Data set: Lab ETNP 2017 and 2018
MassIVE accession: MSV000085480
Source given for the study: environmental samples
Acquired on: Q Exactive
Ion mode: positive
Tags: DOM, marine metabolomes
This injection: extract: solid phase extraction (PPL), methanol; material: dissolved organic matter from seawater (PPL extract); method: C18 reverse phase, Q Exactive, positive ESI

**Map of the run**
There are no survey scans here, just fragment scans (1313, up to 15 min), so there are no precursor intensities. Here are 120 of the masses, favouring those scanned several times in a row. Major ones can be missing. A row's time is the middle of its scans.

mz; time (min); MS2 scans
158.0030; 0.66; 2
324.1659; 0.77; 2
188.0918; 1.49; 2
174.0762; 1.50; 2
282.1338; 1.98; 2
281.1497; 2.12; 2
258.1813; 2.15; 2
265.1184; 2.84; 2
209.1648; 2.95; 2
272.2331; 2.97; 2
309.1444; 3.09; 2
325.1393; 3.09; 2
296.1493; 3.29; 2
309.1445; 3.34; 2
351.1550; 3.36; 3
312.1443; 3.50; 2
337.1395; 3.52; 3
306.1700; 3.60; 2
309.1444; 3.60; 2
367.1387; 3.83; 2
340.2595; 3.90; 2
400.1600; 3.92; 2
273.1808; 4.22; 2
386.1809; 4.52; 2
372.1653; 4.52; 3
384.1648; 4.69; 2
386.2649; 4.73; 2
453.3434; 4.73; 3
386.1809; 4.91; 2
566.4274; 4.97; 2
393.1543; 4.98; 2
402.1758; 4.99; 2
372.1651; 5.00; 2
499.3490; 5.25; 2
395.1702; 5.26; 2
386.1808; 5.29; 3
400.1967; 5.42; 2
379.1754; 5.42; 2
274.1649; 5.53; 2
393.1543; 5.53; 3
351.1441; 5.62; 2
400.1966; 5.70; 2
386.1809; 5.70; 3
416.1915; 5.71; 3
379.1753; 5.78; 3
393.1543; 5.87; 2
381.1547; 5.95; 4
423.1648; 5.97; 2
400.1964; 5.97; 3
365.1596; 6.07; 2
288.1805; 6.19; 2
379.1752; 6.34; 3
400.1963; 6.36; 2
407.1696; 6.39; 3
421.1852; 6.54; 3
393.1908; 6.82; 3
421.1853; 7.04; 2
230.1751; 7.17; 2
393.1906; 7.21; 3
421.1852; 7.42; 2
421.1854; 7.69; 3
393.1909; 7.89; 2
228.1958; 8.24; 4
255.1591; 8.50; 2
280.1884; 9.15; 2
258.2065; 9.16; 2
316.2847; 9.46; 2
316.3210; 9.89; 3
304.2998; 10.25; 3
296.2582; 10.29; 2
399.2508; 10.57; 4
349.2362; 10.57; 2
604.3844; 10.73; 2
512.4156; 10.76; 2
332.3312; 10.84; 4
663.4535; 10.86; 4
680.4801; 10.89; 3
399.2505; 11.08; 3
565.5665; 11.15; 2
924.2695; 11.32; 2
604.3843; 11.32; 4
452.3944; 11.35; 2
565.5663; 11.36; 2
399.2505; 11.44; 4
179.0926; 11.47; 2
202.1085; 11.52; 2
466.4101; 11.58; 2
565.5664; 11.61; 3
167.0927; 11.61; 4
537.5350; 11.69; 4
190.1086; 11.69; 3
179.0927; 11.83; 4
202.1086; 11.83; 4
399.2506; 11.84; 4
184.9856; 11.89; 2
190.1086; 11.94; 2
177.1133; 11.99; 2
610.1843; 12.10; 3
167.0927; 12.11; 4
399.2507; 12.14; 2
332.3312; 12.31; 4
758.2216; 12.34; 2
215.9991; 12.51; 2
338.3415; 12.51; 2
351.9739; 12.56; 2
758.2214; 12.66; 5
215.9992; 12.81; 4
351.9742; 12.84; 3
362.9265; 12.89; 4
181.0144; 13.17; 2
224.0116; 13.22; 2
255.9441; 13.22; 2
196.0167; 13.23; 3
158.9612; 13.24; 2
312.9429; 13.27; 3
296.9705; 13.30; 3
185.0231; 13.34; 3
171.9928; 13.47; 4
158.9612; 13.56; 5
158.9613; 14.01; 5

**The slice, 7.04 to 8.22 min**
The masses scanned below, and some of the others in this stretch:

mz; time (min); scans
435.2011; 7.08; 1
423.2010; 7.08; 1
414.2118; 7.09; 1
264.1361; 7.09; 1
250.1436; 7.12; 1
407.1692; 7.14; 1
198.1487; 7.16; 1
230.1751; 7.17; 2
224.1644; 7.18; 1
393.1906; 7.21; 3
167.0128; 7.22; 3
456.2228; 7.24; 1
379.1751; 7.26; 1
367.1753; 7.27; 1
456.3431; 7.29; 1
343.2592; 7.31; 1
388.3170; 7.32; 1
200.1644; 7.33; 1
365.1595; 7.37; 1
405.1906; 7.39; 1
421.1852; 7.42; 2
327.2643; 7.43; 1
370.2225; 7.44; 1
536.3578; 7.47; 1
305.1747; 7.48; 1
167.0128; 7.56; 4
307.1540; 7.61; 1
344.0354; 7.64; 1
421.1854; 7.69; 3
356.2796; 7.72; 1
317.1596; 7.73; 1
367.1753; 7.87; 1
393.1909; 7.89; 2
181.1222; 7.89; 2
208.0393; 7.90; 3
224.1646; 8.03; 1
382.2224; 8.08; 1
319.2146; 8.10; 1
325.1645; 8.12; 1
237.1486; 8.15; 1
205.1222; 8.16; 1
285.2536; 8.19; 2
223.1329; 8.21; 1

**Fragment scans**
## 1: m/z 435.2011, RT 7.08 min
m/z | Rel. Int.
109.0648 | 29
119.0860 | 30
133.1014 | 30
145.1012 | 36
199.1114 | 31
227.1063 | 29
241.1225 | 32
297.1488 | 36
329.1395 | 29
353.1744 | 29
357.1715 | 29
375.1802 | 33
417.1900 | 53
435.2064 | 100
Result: C23H31O8+; most likely C23H30O8 as [M+H]+. No structure assigned.
Peak assignments:
  435.2064 precursor
  417.1900 C23H29O7+ (loss of H2O)
  375.1802 C21H27O6+ (loss of C2H4O2)
  353.1744 C22H25O4+
  297.1488 C19H21O3+
  241.1225 C16H17O2+
  227.1063 C15H15O2+
  199.1114 C14H15O+
  145.1012 C11H13+
  133.1014 C10H13+
  119.0860 C9H11+
  109.0648 C7H9O+

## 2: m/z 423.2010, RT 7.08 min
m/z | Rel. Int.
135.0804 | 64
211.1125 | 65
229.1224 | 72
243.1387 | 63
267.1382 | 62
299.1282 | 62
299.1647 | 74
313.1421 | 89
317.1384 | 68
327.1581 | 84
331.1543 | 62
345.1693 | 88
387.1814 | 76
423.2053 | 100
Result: C22H31O8+; most likely C22H30O8 as [M+H]+. No structure assigned.
Peak assignments:
  423.2053 precursor
  387.1814 C22H27O6+ (loss of 2 H2O)
  345.1693 C20H25O5+ (loss of C2H6O3)
  331.1543 C19H23O5+ (loss of C3H8O3)
  317.1384 C18H21O5+
  299.1647 C19H23O3+
  243.1387 C16H19O2+
  229.1224 C15H17O2+
  211.1125 C15H15O+
  135.0804 C9H11O+

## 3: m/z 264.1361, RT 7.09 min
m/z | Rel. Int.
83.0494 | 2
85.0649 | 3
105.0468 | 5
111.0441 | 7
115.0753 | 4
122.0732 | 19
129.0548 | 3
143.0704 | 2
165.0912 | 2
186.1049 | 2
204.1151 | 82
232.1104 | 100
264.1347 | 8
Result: Ion formula probably C12H23ClNO3+.
Peak assignments:
  264.1347 precursor
  232.1104 C11H19ClNO2+ (loss of CH4O)
  204.1151 C10H19ClNO+ (loss of C2H4O2)
  122.0732 C5H13ClN+
  111.0441 C6H7O2+
  105.0468 C5H10Cl+

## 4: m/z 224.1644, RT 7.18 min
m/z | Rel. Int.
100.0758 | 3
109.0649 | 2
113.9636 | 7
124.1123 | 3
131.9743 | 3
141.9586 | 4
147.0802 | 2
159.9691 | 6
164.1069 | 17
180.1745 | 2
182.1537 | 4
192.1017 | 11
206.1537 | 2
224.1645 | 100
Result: C13H22NO2+; most likely C13H21NO2 as [M+H]+. No structure assigned.

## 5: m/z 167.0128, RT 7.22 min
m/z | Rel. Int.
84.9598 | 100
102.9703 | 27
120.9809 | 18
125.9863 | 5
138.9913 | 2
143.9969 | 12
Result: Likely inorganic or metal-containing ion.

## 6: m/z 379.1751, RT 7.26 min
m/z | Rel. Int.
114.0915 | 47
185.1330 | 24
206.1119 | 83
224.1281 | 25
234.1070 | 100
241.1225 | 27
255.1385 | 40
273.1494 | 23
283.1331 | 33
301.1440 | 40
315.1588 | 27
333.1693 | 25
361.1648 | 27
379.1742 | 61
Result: C20H27O7+; most likely C20H26O7 as [M+H]+. No structure assigned.
Peak assignments:
  379.1742 precursor
  361.1648 C20H25O6+ (loss of H2O)
  333.1693 C19H25O5+ (loss of CH2O2)
  315.1588 C19H23O4+ (loss of CH2O2 + H2O)
  301.1440 C18H21O4+ (loss of C2H6O3)
  283.1331 C18H19O3+
  273.1494 C17H21O3+
  255.1385 C17H19O2+
  241.1225 C16H17O2+
  185.1330 C14H17+

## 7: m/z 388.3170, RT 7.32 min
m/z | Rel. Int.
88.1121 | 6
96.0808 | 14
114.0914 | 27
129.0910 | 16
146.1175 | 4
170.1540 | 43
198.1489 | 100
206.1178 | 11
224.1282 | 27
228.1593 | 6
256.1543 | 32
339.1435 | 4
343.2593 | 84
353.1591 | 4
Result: Ion formula probably C20H42N3O4+.
Peak assignments:
  343.2593 C18H35N2O4+ (loss of C2H7N)
  228.1593 C12H22NO3+
  206.1178 C12H16NO2+
  198.1489 C11H20NO2+
  170.1540 C10H20NO+
  129.0910 C7H13O2+
  114.0914 C6H12NO+
  96.0808 C6H10N+
  88.1121 C5H14N+

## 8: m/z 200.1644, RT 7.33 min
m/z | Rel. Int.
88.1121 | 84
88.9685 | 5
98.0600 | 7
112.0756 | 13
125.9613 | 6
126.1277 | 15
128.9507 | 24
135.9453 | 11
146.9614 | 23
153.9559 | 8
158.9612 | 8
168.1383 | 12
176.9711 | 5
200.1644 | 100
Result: C11H22NO2+; most likely C11H21NO2 as [M+H]+. No structure assigned. This scan alone may not settle the call.
Peak assignments:
  200.1644 precursor
  168.1383 C10H18NO+ (loss of CH4O)
  126.1277 C8H16N+ (loss of C3H6O2)
  112.0756 C6H10NO+ (loss of C5H12O)
  98.0600 C5H8NO+
  88.1121 C5H14N+

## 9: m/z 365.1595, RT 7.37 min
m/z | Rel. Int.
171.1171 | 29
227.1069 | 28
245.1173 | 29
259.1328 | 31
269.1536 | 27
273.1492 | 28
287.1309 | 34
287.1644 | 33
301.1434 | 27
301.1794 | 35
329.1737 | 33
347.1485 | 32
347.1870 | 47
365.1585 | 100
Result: C19H25O7+; most likely C19H24O7 as [M+H]+. No structure assigned.
Peak assignments:
  365.1585 precursor
  347.1485 C19H23O6+ (loss of H2O)
  301.1434 C18H21O4+ (loss of CH2O2 + H2O)
  287.1644 C18H23O3+ (loss of CH2O4)
  273.1492 C17H21O3+ (loss of C2H4O4)
  269.1536 C18H21O2+ (loss of CH4O5)
  259.1328 C16H19O3+
  245.1173 C15H17O3+
  227.1069 C15H15O2+
  171.1171 C13H15+

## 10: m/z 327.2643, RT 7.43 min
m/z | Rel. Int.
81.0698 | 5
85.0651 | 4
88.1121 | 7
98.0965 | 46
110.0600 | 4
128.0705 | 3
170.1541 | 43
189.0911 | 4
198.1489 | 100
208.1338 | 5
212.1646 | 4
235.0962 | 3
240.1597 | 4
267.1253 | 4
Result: C18H35N2O3+; most likely C18H34N2O3 as [M+H]+. No structure assigned.
Peak assignments:
  240.1597 C13H22NO3+ (loss of C5H13N)
  198.1489 C11H20NO2+
  170.1541 C10H20NO+
  98.0965 C6H12N+
  88.1121 C5H14N+
  85.0651 C5H9O+
  81.0698 C6H9+

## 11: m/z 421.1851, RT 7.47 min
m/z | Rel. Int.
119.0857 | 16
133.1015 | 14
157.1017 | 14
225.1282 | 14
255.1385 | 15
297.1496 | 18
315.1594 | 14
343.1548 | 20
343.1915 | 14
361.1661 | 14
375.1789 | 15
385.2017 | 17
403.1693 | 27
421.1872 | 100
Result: Ion formula probably C22H29O8+.
Peak assignments:
  421.1872 precursor
  343.1915 C21H27O4+ (loss of CH2O4)
  343.1548 C20H23O5+ (loss of C2H6O3)
  315.1594 C19H23O4+
  297.1496 C19H21O3+
  255.1385 C17H19O2+
  225.1282 C16H17O+
  157.1017 C12H13+
  133.1015 C10H13+
  119.0857 C9H11+

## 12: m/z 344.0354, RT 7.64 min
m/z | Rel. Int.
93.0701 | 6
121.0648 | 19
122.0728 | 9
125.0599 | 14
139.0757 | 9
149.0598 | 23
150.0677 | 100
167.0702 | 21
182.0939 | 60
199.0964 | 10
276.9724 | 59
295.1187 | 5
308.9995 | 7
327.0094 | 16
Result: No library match. Candidate ion formulas, none certain: C14H15ClNO5S+ 0.43. Mass differences fit NH3 to 327.0094. Small ions: 139.0757 C8H11O2+, 125.0599 C7H9O2+, 121.0648 C8H9O+, 93.0701 C7H9+.

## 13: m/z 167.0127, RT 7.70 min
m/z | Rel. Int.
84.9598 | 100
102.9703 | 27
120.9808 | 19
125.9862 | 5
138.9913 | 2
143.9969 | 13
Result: Likely inorganic or metal-containing ion.

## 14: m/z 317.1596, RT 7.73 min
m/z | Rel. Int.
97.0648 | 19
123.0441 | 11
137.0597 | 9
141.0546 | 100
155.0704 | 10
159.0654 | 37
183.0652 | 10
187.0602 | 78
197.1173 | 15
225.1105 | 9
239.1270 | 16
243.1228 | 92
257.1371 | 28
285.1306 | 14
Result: C15H25O7+; most likely C15H24O7 as [M+H]+. No structure assigned.
Peak assignments:
  243.1228 C12H19O5+ (loss of C3H6O2)
  239.1270 C13H19O4+ (loss of C2H6O3)
  197.1173 C11H17O3+
  187.0602 C8H11O5+
  183.0652 C9H11O4+
  159.0654 C7H11O4+
  155.0704 C8H11O3+
  141.0546 C7H9O3+
  137.0597 C8H9O2+
  123.0441 C7H7O2+
  97.0648 C6H9O+

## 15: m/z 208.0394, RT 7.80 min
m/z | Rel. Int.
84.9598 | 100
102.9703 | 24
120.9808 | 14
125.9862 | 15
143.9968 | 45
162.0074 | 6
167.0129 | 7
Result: Probably not a sample metabolite as such: calcium adduct ion, CaC7H10N3O2+.

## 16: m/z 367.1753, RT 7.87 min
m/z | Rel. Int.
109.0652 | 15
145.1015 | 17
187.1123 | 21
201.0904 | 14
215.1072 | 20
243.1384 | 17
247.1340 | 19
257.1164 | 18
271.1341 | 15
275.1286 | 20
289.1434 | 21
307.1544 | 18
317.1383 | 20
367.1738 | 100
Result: C19H27O7+; most likely C19H26O7 as [M+H]+. No structure assigned.
Peak assignments:
  367.1738 precursor
  317.1383 C18H21O5+
  307.1544 C17H23O5+ (loss of C2H4O2)
  289.1434 C17H21O4+ (loss of C2H6O3)
  275.1286 C16H19O4+ (loss of C3H8O3)
  257.1164 C16H17O3+
  243.1384 C16H19O2+
  215.1072 C14H15O2+
  201.0904 C13H13O2+
  187.1123 C13H15O+
  145.1015 C11H13+
  109.0652 C7H9O+

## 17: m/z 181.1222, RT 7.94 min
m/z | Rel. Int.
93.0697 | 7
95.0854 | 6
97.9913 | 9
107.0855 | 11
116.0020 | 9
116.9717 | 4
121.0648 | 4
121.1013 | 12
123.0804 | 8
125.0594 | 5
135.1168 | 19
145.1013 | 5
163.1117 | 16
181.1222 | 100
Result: [M+H]+ of C11H16O2, probably Dihydroactinidiolide, CC1(C)CCCC2(C)OC(=O)C=C12. Likely class: Benzofurans.
Structure candidates for C11H16O2 [M+H]+, most likely first:
  80% Dihydroactinidiolide, CC1(C)CCCC2(C)OC(=O)C=C12
  20% other
Peak assignments:
  181.1222 precursor
  163.1117 C11H15O+ (loss of H2O)
  145.1013 C11H13+ (loss of 2 H2O)
  135.1168 C10H15+ (loss of CH2O2)
  125.0594 C7H9O2+ (loss of C4H8)
  123.0804 C8H11O+ (loss of C3H6O)
  121.1013 C9H13+ (loss of C2H4O2)
  121.0648 C8H9O+ (loss of C3H8O)
  107.0855 C8H11+ (loss of C3H6O2)
  95.0854 C7H11+ (loss of C4H6O2)
  93.0697 C7H9+ (loss of C4H8O2)

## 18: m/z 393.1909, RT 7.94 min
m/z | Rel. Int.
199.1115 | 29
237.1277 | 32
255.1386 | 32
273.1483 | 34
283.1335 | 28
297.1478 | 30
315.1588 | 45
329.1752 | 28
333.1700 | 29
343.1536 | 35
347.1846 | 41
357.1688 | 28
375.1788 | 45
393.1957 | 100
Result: C21H29O7+; most likely C21H28O7 as [M+H]+. No structure assigned. Likely class: Prenol lipids.
Structure candidates for C21H28O7 [M+H]+, most likely first:
  6% Nothospondin, COC1=C(C)C2CC(=O)OC3CC4C(C)C(O)C(O)C(=O)C4(C)C(C1=O)C32C
  5% Picrasin G, COC1=C(C)C2(O)CC(=O)OC3CC4C(C)CC(O)C(=O)C4(C)C(C1=O)C32C
  89% other
Peak assignments:
  357.1688 C21H25O5+ (loss of 2 H2O)
  347.1846 C20H27O5+ (loss of CH2O2)
  343.1536 C20H23O5+
  333.1700 C19H25O5+ (loss of C2H4O2)
  329.1752 C20H25O4+ (loss of CH2O2 + H2O)
  315.1588 C19H23O4+ (loss of C2H6O3)
  297.1478 C19H21O3+
  283.1335 C18H19O3+
  273.1483 C17H21O3+
  255.1386 C17H19O2+
  199.1115 C14H15O+

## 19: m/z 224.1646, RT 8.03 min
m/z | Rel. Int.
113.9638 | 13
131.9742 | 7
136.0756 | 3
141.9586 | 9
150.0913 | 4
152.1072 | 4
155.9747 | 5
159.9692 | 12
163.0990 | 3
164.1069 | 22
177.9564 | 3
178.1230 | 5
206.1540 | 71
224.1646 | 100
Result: C13H22NO2+; most likely C13H21NO2 as [M+H]+. No structure assigned.
Peak assignments:
  224.1646 precursor
  206.1540 C13H20NO+ (loss of H2O)
  178.1230 C11H16NO+ (loss of C2H6O)
  164.1069 C10H14NO+ (loss of C3H8O)
  152.1072 C9H14NO+ (loss of C4H8O)
  150.0913 C9H12NO+ (loss of C4H10O)
  136.0756 C8H10NO+ (loss of C5H12O)

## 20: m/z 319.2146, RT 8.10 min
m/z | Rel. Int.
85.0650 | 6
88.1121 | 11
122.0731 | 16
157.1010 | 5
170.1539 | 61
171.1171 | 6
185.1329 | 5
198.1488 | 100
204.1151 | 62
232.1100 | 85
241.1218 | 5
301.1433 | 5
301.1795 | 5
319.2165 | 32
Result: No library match. No confident formula. Small ions: 171.1171 C13H15+, 170.1539 C10H20NO+, 157.1010 C12H13+, 88.1121 C5H14N+, 85.0650 C5H9O+.

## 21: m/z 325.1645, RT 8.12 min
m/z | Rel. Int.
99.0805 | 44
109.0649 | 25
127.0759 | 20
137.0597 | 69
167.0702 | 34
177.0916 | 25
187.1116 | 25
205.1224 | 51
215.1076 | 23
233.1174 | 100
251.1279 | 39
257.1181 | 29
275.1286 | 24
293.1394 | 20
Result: C17H25O6+; most likely C17H24O6 as [M+H]+. No structure assigned.
Peak assignments:
  293.1394 C16H21O5+ (loss of CH4O)
  275.1286 C16H19O4+
  257.1181 C16H17O3+
  251.1279 C14H19O4+ (loss of C3H6O2)
  233.1174 C14H17O3+ (loss of C3H8O3)
  215.1076 C14H15O2+
  205.1224 C13H17O2+
  187.1116 C13H15O+
  177.0916 C11H13O2+
  167.0702 C9H11O3+
  137.0597 C8H9O2+
  127.0759 C7H11O2+
  109.0649 C7H9O+
  99.0805 C6H11O+

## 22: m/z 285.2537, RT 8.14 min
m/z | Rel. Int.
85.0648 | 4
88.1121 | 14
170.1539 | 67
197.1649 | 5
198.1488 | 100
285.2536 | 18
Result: Tentatively N,N'-dipentylhexanediamide, CCCCCNC(=O)CCCCC(=O)NCCCCC (C16H32N2O2, [M+H]+). Likely class: Fatty Acyls.
Structure candidates for C16H32N2O2 [M+H]+, most likely first:
  59% N,N'-dipentylhexanediamide, CCCCCNC(=O)CCCCC(=O)NCCCCC
  6% N,N'-bis(3-methylbutyl)hexanediamide, CC(C)CCNC(=O)CCCCC(=O)NCCC(C)C
  35% other
Peak assignments:
  285.2536 precursor
  198.1488 C11H20NO2+ (loss of C5H13N)
  197.1649 C11H21N2O+ (loss of C5H12O)
  170.1539 C10H20NO+
  88.1121 C5H14N+
  85.0648 C5H9O+

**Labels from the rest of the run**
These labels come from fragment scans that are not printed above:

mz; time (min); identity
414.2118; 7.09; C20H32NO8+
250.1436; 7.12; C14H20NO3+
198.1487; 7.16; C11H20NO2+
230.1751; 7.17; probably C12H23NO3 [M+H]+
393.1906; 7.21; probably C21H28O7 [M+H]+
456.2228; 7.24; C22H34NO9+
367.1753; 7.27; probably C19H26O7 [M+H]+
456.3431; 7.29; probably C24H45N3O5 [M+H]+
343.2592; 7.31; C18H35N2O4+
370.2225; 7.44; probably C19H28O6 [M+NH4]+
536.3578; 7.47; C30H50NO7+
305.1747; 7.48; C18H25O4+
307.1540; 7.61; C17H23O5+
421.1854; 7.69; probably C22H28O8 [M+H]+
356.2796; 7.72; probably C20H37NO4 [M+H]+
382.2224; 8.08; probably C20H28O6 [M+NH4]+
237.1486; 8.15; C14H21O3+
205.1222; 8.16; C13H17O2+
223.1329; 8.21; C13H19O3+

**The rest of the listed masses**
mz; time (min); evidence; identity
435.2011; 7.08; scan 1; probably C23H30O8 [M+H]+
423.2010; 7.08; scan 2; probably C22H30O8 [M+H]+
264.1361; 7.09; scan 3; tentatively C12H23ClNO3+
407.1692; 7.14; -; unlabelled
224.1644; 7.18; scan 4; probably C13H21NO2 [M+H]+
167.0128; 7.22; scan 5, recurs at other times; probably an inorganic or metal-containing ion (perhaps background, or a peak's tail)
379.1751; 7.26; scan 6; probably C20H26O7 [M+H]+
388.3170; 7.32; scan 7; tentatively C20H42N3O4+
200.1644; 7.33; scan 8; probably C11H21NO2 [M+H]+
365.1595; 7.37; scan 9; probably C19H24O7 [M+H]+
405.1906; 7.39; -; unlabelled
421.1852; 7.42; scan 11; tentatively C22H29O8+
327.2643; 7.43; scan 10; probably C18H34N2O3 [M+H]+
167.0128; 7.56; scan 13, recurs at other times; probably an inorganic or metal-containing ion (perhaps background, or a peak's tail)
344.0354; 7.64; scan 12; unlabelled
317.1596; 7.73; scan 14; probably C15H24O7 [M+H]+
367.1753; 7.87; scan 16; probably C19H26O7 [M+H]+
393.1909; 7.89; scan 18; probably C21H28O7 [M+H]+
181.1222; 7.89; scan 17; likely Dihydroactinidiolide, C11H16O2 [M+H]+
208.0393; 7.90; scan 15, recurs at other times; probably a calcium adduct ion (perhaps background, or a peak's tail)
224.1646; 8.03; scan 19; probably C13H21NO2 [M+H]+
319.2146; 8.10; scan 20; unlabelled
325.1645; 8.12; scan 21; probably C17H24O6 [M+H]+
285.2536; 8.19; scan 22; tentatively N,N'-dipentylhexanediamide, C16H32N2O2 [M+H]+, usually a lab contaminant